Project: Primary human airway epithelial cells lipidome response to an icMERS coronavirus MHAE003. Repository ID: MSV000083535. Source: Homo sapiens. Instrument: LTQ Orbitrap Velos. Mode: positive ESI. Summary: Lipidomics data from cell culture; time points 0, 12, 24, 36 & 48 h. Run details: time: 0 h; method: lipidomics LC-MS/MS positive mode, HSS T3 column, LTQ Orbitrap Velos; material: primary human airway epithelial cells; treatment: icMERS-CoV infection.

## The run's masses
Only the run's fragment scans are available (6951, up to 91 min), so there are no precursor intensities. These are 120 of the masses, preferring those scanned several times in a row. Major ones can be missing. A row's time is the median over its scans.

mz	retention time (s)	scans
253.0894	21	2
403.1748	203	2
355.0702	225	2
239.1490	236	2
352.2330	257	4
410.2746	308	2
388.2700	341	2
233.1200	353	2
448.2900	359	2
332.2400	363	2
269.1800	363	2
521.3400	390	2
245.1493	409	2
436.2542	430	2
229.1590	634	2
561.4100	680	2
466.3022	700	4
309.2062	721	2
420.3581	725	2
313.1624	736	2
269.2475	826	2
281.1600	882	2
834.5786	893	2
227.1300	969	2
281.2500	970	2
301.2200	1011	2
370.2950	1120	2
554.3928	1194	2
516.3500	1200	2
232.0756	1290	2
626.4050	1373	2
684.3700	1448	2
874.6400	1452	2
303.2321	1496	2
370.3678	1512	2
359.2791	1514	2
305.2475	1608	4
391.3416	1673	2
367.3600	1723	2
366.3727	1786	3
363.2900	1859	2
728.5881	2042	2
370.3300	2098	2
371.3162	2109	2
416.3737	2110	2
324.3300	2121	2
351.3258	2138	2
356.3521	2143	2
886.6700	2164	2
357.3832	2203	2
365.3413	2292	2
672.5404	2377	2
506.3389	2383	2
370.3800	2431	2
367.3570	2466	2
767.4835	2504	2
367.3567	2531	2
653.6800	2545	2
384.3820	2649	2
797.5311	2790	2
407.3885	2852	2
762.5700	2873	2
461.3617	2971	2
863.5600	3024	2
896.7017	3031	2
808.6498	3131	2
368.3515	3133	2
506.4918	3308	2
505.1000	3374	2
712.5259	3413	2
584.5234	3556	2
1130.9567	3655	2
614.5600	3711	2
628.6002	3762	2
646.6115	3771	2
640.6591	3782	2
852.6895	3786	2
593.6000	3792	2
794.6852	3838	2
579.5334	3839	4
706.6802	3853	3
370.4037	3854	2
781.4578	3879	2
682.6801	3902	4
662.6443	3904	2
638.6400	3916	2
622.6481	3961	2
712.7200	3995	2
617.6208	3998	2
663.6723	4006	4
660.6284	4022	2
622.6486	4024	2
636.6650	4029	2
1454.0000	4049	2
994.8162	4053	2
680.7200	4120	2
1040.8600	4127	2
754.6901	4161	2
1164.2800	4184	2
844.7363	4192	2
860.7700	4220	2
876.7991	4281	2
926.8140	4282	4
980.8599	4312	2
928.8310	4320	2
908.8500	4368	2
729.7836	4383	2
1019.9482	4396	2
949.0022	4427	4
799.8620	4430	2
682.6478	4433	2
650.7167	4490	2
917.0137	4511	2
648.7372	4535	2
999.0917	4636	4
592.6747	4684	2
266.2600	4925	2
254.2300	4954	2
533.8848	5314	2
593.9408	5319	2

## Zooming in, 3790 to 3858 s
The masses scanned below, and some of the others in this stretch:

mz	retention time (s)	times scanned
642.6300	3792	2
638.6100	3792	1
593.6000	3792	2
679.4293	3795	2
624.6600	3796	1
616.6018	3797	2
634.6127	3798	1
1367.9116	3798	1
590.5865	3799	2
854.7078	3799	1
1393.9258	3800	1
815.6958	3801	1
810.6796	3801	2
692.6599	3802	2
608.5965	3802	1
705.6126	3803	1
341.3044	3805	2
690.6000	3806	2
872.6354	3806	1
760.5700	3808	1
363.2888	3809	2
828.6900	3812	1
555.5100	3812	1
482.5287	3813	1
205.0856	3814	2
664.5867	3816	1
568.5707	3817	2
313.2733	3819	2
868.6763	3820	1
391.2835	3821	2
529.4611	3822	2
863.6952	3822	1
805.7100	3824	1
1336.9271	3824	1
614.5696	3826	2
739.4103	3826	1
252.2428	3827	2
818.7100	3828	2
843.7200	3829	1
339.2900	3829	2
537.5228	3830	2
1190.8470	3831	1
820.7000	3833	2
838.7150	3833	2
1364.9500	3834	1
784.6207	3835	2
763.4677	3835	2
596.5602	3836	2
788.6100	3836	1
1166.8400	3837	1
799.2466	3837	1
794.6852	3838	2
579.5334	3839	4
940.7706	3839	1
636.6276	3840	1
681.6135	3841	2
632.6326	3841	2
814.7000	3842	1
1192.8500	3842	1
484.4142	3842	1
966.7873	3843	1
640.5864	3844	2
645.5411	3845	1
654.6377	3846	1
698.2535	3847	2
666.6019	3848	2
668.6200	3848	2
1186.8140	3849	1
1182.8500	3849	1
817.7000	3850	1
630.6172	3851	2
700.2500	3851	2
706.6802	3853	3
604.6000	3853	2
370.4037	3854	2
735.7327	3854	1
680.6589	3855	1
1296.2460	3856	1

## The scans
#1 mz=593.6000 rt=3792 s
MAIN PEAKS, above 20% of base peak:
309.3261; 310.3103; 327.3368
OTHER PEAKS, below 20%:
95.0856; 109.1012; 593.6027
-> Likely CCCCCCCCCCCCCCCCCC(=O)NCCNC(=O)CCCCCCCCCCCCCCCCC or a close isomer (C38H76N2O2, [M+H]+). (p = 0.75). Likely class: Fatty Acyls.
Peak formulas, by exact mass: 593.6027 precursor; 327.3368 C20H43N2O+; 310.3103 C20H40NO+; 309.3261 C20H41N2+

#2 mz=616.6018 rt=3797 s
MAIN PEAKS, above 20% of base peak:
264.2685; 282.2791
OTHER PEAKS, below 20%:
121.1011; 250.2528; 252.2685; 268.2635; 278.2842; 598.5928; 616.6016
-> Composition C41H78NO2+; not identified further. (p = 0.99). Likely class: Sphingolipids.
Peak formulas, by exact mass: 616.6016 precursor; 282.2791 C18H36NO+; 264.2685 C18H34N+; 252.2685 C17H34N+; 250.2528 C17H32N+

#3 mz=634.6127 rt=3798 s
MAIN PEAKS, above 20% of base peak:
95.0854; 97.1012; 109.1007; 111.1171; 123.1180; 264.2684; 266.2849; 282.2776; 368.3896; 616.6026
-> Level 3: Cer 18:1;O2/23:1 | C41H79NO3 | [M+H]+.
Peak formulas, by exact mass: 616.6026 C41H78NO2+ (H2O lost); 368.3896 C24H50NO+; 282.2776 C18H36NO+; 266.2849 C18H36N+; 264.2684 C18H34N+; 111.1171 C8H15+; 109.1007 C8H13+; 97.1012 C7H13+; 95.0854 C7H11+

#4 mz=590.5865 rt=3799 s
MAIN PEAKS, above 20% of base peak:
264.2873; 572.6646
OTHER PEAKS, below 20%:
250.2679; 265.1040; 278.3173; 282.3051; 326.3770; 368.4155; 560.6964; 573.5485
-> Tentative composition C39H76NO2+. A better scan would help confirm this. Some main peaks are unassigned, so the spectrum may be mixed.

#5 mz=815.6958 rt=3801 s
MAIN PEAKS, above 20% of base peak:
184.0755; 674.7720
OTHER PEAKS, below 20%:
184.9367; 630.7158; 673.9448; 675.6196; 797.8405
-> Ion C47H96N2O6P+, likely [M+H]+ of C47H95N2O6P; structure open. (p = 0.82). Likely class: Sphingolipids.
Peak formulas, by exact mass: 184.0755 C12H10NO+

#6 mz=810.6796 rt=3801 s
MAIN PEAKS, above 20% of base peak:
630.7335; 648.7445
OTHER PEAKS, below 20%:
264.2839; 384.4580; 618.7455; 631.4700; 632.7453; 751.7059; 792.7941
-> Composition C48H92NO8+; not identified further. A better scan would help confirm this. Some main peaks are unassigned, so the spectrum may be mixed.

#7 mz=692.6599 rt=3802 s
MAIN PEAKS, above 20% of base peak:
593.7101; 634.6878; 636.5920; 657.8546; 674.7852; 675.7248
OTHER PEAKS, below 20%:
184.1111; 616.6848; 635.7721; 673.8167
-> Likely inorganic or metal-containing ion. A better scan would help confirm this. (p = 0.69)

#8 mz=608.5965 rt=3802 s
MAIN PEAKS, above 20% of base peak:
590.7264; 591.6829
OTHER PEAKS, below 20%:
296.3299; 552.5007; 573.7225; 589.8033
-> Tentative composition C39H78NO3+.

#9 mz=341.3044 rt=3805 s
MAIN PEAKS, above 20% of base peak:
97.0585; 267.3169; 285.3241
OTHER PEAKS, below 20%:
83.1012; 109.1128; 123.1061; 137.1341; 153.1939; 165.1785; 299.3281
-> Tentative composition C21H41O3+. A better scan would help confirm this. Some main peaks are unassigned, so the spectrum may be mixed.

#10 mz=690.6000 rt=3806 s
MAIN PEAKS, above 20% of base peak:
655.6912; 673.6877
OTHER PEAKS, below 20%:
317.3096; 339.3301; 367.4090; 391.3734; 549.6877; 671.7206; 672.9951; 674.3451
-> Tentative composition C43H80NO5+. Some main peaks are unassigned, so the spectrum may be mixed.

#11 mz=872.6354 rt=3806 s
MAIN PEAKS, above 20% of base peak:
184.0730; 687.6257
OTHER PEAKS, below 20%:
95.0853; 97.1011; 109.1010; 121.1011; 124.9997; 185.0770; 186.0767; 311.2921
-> Ion C48H91NO10P+, likely [M+H]+ of C48H90NO10P; structure open. (p = 0.95). Likely class: Glycerophospholipids.
Peak formulas, by exact mass: 687.6257 C45H83O4+; 184.0730 C5H15NO4P+; 124.9997 C2H6O4P+; 121.1011 C9H13+; 109.1010 C8H13+; 97.1011 C7H13+; 95.0853 C7H11+

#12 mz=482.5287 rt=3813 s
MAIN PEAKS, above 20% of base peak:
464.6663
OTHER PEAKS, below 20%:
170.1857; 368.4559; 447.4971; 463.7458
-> Tentative composition C32H68NO+. A better scan would help confirm this.

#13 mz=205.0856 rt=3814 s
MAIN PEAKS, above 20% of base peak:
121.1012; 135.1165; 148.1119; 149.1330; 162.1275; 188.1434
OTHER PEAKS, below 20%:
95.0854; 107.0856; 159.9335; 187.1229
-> Tentative composition C12H13O3+. This spectrum alone may not be enough to confirm it.

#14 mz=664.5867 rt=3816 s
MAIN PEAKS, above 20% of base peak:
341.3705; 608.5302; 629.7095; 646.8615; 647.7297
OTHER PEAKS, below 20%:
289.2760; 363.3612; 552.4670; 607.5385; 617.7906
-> Likely inorganic or metal-containing ion. (p = 0.80)

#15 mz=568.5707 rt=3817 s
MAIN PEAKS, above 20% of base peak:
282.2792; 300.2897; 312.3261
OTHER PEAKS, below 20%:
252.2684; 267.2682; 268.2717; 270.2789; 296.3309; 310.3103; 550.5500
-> Probably Cer 36:0;O2, C36H73NO3, as [M+H]+. (p = 0.78).
Peak formulas, by exact mass: 312.3261 C20H42NO+; 300.2897 C18H38NO2+; 296.3309 C20H42N+; 282.2792 C18H36NO+; 267.2682 C18H35O+; 252.2684 C17H34N+

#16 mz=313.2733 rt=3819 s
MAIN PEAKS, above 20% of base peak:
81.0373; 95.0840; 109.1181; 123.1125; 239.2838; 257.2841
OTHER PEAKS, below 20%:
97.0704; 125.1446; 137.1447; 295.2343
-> Composition C19H37O3+; not identified further. Some main peaks are unassigned, so the spectrum may be mixed.

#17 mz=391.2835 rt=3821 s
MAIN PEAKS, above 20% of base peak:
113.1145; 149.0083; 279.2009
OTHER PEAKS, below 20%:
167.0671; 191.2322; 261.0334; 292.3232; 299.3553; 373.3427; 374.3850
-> Tentative composition C24H39O4+. A better scan would help confirm this. Some main peaks are unassigned, so the spectrum may be mixed.

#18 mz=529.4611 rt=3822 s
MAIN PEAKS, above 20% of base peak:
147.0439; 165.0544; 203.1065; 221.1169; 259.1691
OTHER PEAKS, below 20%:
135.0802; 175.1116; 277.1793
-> Tentatively CCCCCCCCCCCCCCCCCCOC(=O)C=Cc1cc(C(C)(C)C)c(O)c(C(C)(C)C)c1 or a related isomer (C35H60O3, [M+H]+). (p = 0.70). Likely class: Fatty Acyls.
Peak formulas, by exact mass: 259.1691 C17H23O2+; 221.1169 C13H17O3+; 203.1065 C13H15O2+; 175.1116 C12H15O+; 165.0544 C9H9O3+; 147.0439 C9H7O2+

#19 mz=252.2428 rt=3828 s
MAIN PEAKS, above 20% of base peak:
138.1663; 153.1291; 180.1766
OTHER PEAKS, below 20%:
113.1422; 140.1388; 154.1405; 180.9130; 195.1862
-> Tentative composition C15H30N3+. A better scan would help confirm this. Some main peaks are unassigned, so the spectrum may be mixed.

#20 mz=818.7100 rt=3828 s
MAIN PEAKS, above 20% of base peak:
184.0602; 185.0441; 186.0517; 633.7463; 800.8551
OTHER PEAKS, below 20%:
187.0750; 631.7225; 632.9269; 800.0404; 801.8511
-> Tentative composition C46H97N3O6P+. A better scan would help confirm this.

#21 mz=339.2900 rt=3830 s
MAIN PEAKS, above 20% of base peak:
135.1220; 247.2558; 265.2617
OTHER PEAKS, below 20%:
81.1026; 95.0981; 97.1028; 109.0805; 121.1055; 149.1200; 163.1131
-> Composition C21H39O3+; not identified further. A better scan would help confirm this. Some main peaks are unassigned, so the spectrum may be mixed.

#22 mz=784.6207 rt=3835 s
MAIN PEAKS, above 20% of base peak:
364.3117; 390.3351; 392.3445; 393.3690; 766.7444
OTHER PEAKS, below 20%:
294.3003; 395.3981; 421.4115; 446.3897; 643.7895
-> Tentatively the lipid PE 40:1 (C45H88NO8P, [M+H-H2O]+). (p = 0.51).
Peak formulas, by exact mass: 390.3351 C25H44NO2+

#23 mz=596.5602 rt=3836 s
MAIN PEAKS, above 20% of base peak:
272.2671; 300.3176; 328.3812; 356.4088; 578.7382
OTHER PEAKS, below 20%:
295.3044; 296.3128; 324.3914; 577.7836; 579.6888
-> Tentative composition C37H74NO4+.

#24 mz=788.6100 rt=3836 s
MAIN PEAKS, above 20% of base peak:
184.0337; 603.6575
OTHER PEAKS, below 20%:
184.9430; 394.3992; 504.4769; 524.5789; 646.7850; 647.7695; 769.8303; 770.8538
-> Tentative composition C44H87NO8P+. A better scan would help confirm this.

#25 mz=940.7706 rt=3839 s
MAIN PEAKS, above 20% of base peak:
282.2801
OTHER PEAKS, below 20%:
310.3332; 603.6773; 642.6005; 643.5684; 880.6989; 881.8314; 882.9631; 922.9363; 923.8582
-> Tentative composition C55H107NO8P+. (p = 0.84). Likely class: Glycerophospholipids.
Structure candidates for C55H106NO8P [M+H]+, most likely first: CCCCCCCCC=CCCCCCCCCCCC=COCC(COP(=O)(O)OCCNC(=O)CCCCCCCCCCCCCCC)OC(=O)CCCCCCCCCCC 10%; CCCCCC=CCC=CCCCCCCCCOCC(COP(=O)(O)OCCNC(=O)CCCCCCCCCCCCCCC)OC(=O)CCCCCCCCCCCCCCC 5%; other 85%
Peak formulas, by exact mass: 643.5684 C42H75O4+; 642.6005 C39H80NO5+; 603.6773 C43H87+; 282.2801 C18H36NO+

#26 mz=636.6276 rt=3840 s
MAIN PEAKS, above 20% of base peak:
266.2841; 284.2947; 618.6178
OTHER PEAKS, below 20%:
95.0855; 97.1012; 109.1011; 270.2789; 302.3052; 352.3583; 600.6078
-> Tentatively the lipid Cer 41:1;O2 (C41H81NO3, [M+H]+). (p = 0.55).
Peak formulas, by exact mass: 618.6178 C41H80NO2+ (H2O lost); 600.6078 C41H78NO+ (2 H2O lost); 302.3052 C18H40NO2+; 284.2947 C18H38NO+; 266.2841 C18H36N+; 95.0855 C7H11+

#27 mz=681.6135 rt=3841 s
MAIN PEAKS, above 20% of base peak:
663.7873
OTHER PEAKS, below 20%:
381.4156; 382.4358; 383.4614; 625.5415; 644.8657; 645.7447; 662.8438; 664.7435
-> Composition C41H81N2O5+; not identified further. Another ion of the same compound would help confirm this. Some main peaks are unassigned, so the spectrum may be mixed.

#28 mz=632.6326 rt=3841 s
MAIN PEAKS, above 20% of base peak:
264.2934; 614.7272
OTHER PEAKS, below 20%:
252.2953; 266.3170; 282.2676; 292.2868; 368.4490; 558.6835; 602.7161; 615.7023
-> Composition C42H82NO2+; not identified further. A better scan would help confirm this. Some main peaks are unassigned, so the spectrum may be mixed.

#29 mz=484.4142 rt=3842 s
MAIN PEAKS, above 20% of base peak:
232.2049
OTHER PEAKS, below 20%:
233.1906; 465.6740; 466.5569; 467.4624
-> Tentative composition C32H54NO2+. (p = 0.82).
Peak formulas, by exact mass: 233.1906 C16H25O+; 232.2049 C16H26N+

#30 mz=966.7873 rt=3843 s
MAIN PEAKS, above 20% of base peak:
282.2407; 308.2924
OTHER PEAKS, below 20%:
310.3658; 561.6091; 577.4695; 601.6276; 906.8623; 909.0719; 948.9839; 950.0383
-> Tentative composition C57H109NO8P+. (p = 0.59).
Structure candidates for C57H108NO8P [M+H]+, most likely first: CCCCCCC=CCCCCCCCCCC(=O)NCCOP(=O)(O)OCC(COC=CCCCCCCCCCCC=CCCCCCCCC)OC(=O)CCCCCCCCCCC 10%; CCCCCC=CCC=CCCCCCCCCOCC(COP(=O)(O)OCCNC(=O)CCCCCCCC=CCCCCCCCC)OC(=O)CCCCCCCCCCCCCCC 4%; CCCCCC=CCC=CCCCCCCCCOCC(COP(=O)(O)OCCNC(=O)CCCCCCCCCC=CCCCCCC)OC(=O)CCCCCCCCCCCCCCC 3%; other 83%
Peak formulas, by exact mass: 601.6276 C42H81O+; 282.2407 C17H32NO2+

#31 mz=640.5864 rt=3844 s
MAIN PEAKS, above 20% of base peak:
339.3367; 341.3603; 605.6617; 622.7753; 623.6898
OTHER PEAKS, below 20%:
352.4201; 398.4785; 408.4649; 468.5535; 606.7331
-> Tentative composition C39H78NO5+. Some main peaks are unassigned, so the spectrum may be mixed.

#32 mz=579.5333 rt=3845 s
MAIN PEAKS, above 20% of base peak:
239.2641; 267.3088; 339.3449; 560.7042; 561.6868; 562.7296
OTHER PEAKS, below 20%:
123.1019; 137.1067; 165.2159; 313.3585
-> Composition C37H71O4+; not identified further. A better scan would help confirm this.

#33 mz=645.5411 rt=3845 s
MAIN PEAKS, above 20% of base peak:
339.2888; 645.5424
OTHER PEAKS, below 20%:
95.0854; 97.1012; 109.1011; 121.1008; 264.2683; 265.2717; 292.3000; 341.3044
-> Tentative composition C39H74NaO5+.
Peak formulas, by exact mass: 645.5424 precursor; 341.3044 C21H41O3+; 121.1008 C9H13+; 109.1011 C8H13+; 97.1012 C7H13+; 95.0854 C7H11+

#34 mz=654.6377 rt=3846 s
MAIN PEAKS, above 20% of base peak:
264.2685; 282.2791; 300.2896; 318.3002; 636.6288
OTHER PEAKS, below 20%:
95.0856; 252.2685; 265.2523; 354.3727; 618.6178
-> Probably Cer 41:0;O3, C41H83NO4, as [M+H]+. (p = 0.78).
Peak formulas, by exact mass: 636.6288 C41H82NO3+ (H2O lost); 618.6178 C41H80NO2+ (2 H2O lost); 354.3727 C23H48NO+; 318.3002 C18H40NO3+; 300.2896 C18H38NO2+; 282.2791 C18H36NO+; 265.2523 C18H33O+; 264.2685 C18H34N+; 252.2685 C17H34N+

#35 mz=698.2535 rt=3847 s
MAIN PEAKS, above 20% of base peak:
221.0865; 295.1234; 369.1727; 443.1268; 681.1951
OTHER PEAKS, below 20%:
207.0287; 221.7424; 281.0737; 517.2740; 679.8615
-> Likely siloxane background ion. A better scan would help confirm this. (p = 0.93)

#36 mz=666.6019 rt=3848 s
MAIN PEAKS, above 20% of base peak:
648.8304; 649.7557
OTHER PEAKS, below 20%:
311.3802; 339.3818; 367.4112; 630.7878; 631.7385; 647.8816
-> Composition C41H80NO5+; not identified further. A better scan would help confirm this. Some main peaks are unassigned, so the spectrum may be mixed.

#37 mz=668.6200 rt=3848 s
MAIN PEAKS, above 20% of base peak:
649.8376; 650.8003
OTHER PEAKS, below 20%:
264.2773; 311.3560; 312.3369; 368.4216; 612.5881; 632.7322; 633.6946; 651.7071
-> Tentative composition C41H82NO5+. A better scan would help confirm this. Some main peaks are unassigned, so the spectrum may be mixed.

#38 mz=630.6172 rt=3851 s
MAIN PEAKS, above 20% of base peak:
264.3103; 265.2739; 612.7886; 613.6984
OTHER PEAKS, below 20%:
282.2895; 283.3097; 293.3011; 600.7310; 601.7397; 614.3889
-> Composition C42H80NO2+; not identified further. A better scan would help confirm this. Some main peaks are unassigned, so the spectrum may be mixed.

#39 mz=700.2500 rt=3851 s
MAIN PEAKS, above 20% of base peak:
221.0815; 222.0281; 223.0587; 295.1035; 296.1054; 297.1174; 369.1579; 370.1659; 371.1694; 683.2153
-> Likely siloxane background ion. A better scan would help confirm this. (p = 0.93)

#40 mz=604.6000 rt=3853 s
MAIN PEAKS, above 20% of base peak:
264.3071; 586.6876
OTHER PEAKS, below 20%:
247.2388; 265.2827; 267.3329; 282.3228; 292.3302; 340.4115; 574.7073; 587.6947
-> Composition C40H78NO2+; not identified further. A better scan would help confirm this. Some main peaks are unassigned, so the spectrum may be mixed.

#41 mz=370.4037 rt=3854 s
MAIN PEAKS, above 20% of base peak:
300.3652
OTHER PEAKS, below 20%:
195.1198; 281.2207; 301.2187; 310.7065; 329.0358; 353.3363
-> Tentative composition C24H52NO+.

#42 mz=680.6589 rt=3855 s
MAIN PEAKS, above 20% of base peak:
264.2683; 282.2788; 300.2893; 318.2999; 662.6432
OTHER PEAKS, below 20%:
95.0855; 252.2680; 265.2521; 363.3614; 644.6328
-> Tentatively the lipid Cer 43:1;O3 (C43H85NO4, [M+H]+). (p = 0.53).
Peak formulas, by exact mass: 662.6432 C43H84NO3+ (H2O lost); 644.6328 C43H82NO2+ (2 H2O lost); 363.3614 C25H47O+; 318.2999 C18H40NO3+; 300.2893 C18H38NO2+; 282.2788 C18H36NO+; 265.2521 C18H33O+; 264.2683 C18H34N+; 252.2680 C17H34N+

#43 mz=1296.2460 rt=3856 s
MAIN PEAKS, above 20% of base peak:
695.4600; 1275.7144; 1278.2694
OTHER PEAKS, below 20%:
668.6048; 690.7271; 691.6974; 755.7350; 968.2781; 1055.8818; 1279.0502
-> Tentative composition C84H163N2O6+. Another ion of the same compound would help confirm this. Some main peaks are unassigned, so the spectrum may be mixed.

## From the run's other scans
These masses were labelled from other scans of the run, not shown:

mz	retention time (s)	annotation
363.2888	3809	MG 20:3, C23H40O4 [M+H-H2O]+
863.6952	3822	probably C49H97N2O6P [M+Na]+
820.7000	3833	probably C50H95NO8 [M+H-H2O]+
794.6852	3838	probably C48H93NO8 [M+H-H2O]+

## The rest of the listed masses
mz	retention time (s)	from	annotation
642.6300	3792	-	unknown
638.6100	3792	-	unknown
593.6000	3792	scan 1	likely CCCCCCCCCCCCCCCCCC(=O)NCCNC(=O)CCCCCCCCCCCCCCCCC or an isomer, C38H76N2O2 [M+H]+, usually a lab contaminant
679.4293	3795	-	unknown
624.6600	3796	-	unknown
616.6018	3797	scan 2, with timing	probably [M+H-H2O]+ of the molecule that gives 634.6127 (Cer 18:1;O2/23:1)
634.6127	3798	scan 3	Cer 18:1;O2/23:1, C41H79NO3 [M+H]+
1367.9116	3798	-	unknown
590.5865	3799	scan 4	tentatively C39H76NO2+ (the spectrum may be mixed)
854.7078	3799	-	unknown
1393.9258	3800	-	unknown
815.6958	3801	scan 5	probably C47H95N2O6P [M+H]+
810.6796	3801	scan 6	probably C48H92NO8+ (the spectrum may be mixed)
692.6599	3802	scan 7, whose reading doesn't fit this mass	unknown
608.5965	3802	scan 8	tentatively C39H78NO3+
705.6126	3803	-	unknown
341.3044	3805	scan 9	tentatively C21H41O3+ (the spectrum may be mixed)
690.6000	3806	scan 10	tentatively C43H80NO5+ (the spectrum may be mixed)
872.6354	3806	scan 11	probably C48H90NO10P [M+H]+
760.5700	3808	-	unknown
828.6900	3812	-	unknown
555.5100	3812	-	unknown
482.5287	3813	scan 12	tentatively C32H68NO+
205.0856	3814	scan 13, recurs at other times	tentatively C12H13O3+ (perhaps background, or a peak's tail)
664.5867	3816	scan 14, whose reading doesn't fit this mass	unknown
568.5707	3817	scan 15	likely Cer 36:0;O2, C36H73NO3 [M+H]+
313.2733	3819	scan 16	probably C19H37O3+ (the spectrum may be mixed)
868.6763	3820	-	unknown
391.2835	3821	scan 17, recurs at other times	tentatively C24H39O4+ (the spectrum may be mixed) (perhaps background, or a peak's tail)
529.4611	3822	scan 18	tentatively CCCCCCCCCCCCCCCCCCOC(=O)C=Cc1cc(C(C)(C)C)c(O)c(C(C)(C)C)c1 or an isomer, C35H60O3 [M+H]+, usually a lab contaminant
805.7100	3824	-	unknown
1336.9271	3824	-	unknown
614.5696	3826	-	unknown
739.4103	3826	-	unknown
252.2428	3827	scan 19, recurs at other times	tentatively C15H30N3+ (the spectrum may be mixed) (perhaps background, or a peak's tail)
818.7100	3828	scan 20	tentatively C46H97N3O6P+
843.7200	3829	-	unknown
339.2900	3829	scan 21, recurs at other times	probably C21H39O3+ (the spectrum may be mixed) (perhaps background, or a peak's tail)
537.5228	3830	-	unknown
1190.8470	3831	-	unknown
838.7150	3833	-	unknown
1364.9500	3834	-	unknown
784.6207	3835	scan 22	tentatively PE 40:1, C45H88NO8P [M+H-H2O]+
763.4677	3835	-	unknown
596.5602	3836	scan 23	tentatively C37H74NO4+
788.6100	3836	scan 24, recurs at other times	tentatively C44H87NO8P+ (perhaps background, or a peak's tail)
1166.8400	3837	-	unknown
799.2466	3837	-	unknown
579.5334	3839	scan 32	probably C37H71O4+
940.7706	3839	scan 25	tentatively C55H107NO8P+
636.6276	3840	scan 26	tentatively Cer 41:1;O2, C41H81NO3 [M+H]+
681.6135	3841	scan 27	probably C41H81N2O5+ (the spectrum may be mixed)
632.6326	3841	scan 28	probably C42H82NO2+ (the spectrum may be mixed)
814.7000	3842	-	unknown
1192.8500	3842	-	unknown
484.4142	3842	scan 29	tentatively C32H54NO2+
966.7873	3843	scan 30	tentatively C57H109NO8P+
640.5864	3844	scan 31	tentatively C39H78NO5+ (the spectrum may be mixed)
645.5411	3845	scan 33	tentatively C39H74NaO5+
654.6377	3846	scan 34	likely Cer 41:0;O3, C41H83NO4 [M+H]+
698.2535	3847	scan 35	probably a siloxane background ion
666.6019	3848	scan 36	probably C41H80NO5+ (the spectrum may be mixed)
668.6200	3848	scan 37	tentatively C41H82NO5+ (the spectrum may be mixed)
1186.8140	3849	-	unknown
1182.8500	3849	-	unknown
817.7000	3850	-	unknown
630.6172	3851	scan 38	probably C42H80NO2+ (the spectrum may be mixed)
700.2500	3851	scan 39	probably a siloxane background ion
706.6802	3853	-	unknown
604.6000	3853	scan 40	probably C40H78NO2+ (the spectrum may be mixed)
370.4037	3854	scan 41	tentatively C24H52NO+
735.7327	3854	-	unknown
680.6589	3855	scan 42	tentatively Cer 43:1;O3, C43H85NO4 [M+H]+
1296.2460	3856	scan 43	tentatively C84H163N2O6+ (the spectrum may be mixed)

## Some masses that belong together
- At 3798 s, 2 masses probably come from one molecule, Cer 18:1;O2/23:1 (C41H79NO3): 634.6127 [M+H]+ and 616.6018 [M+H-H2O]+.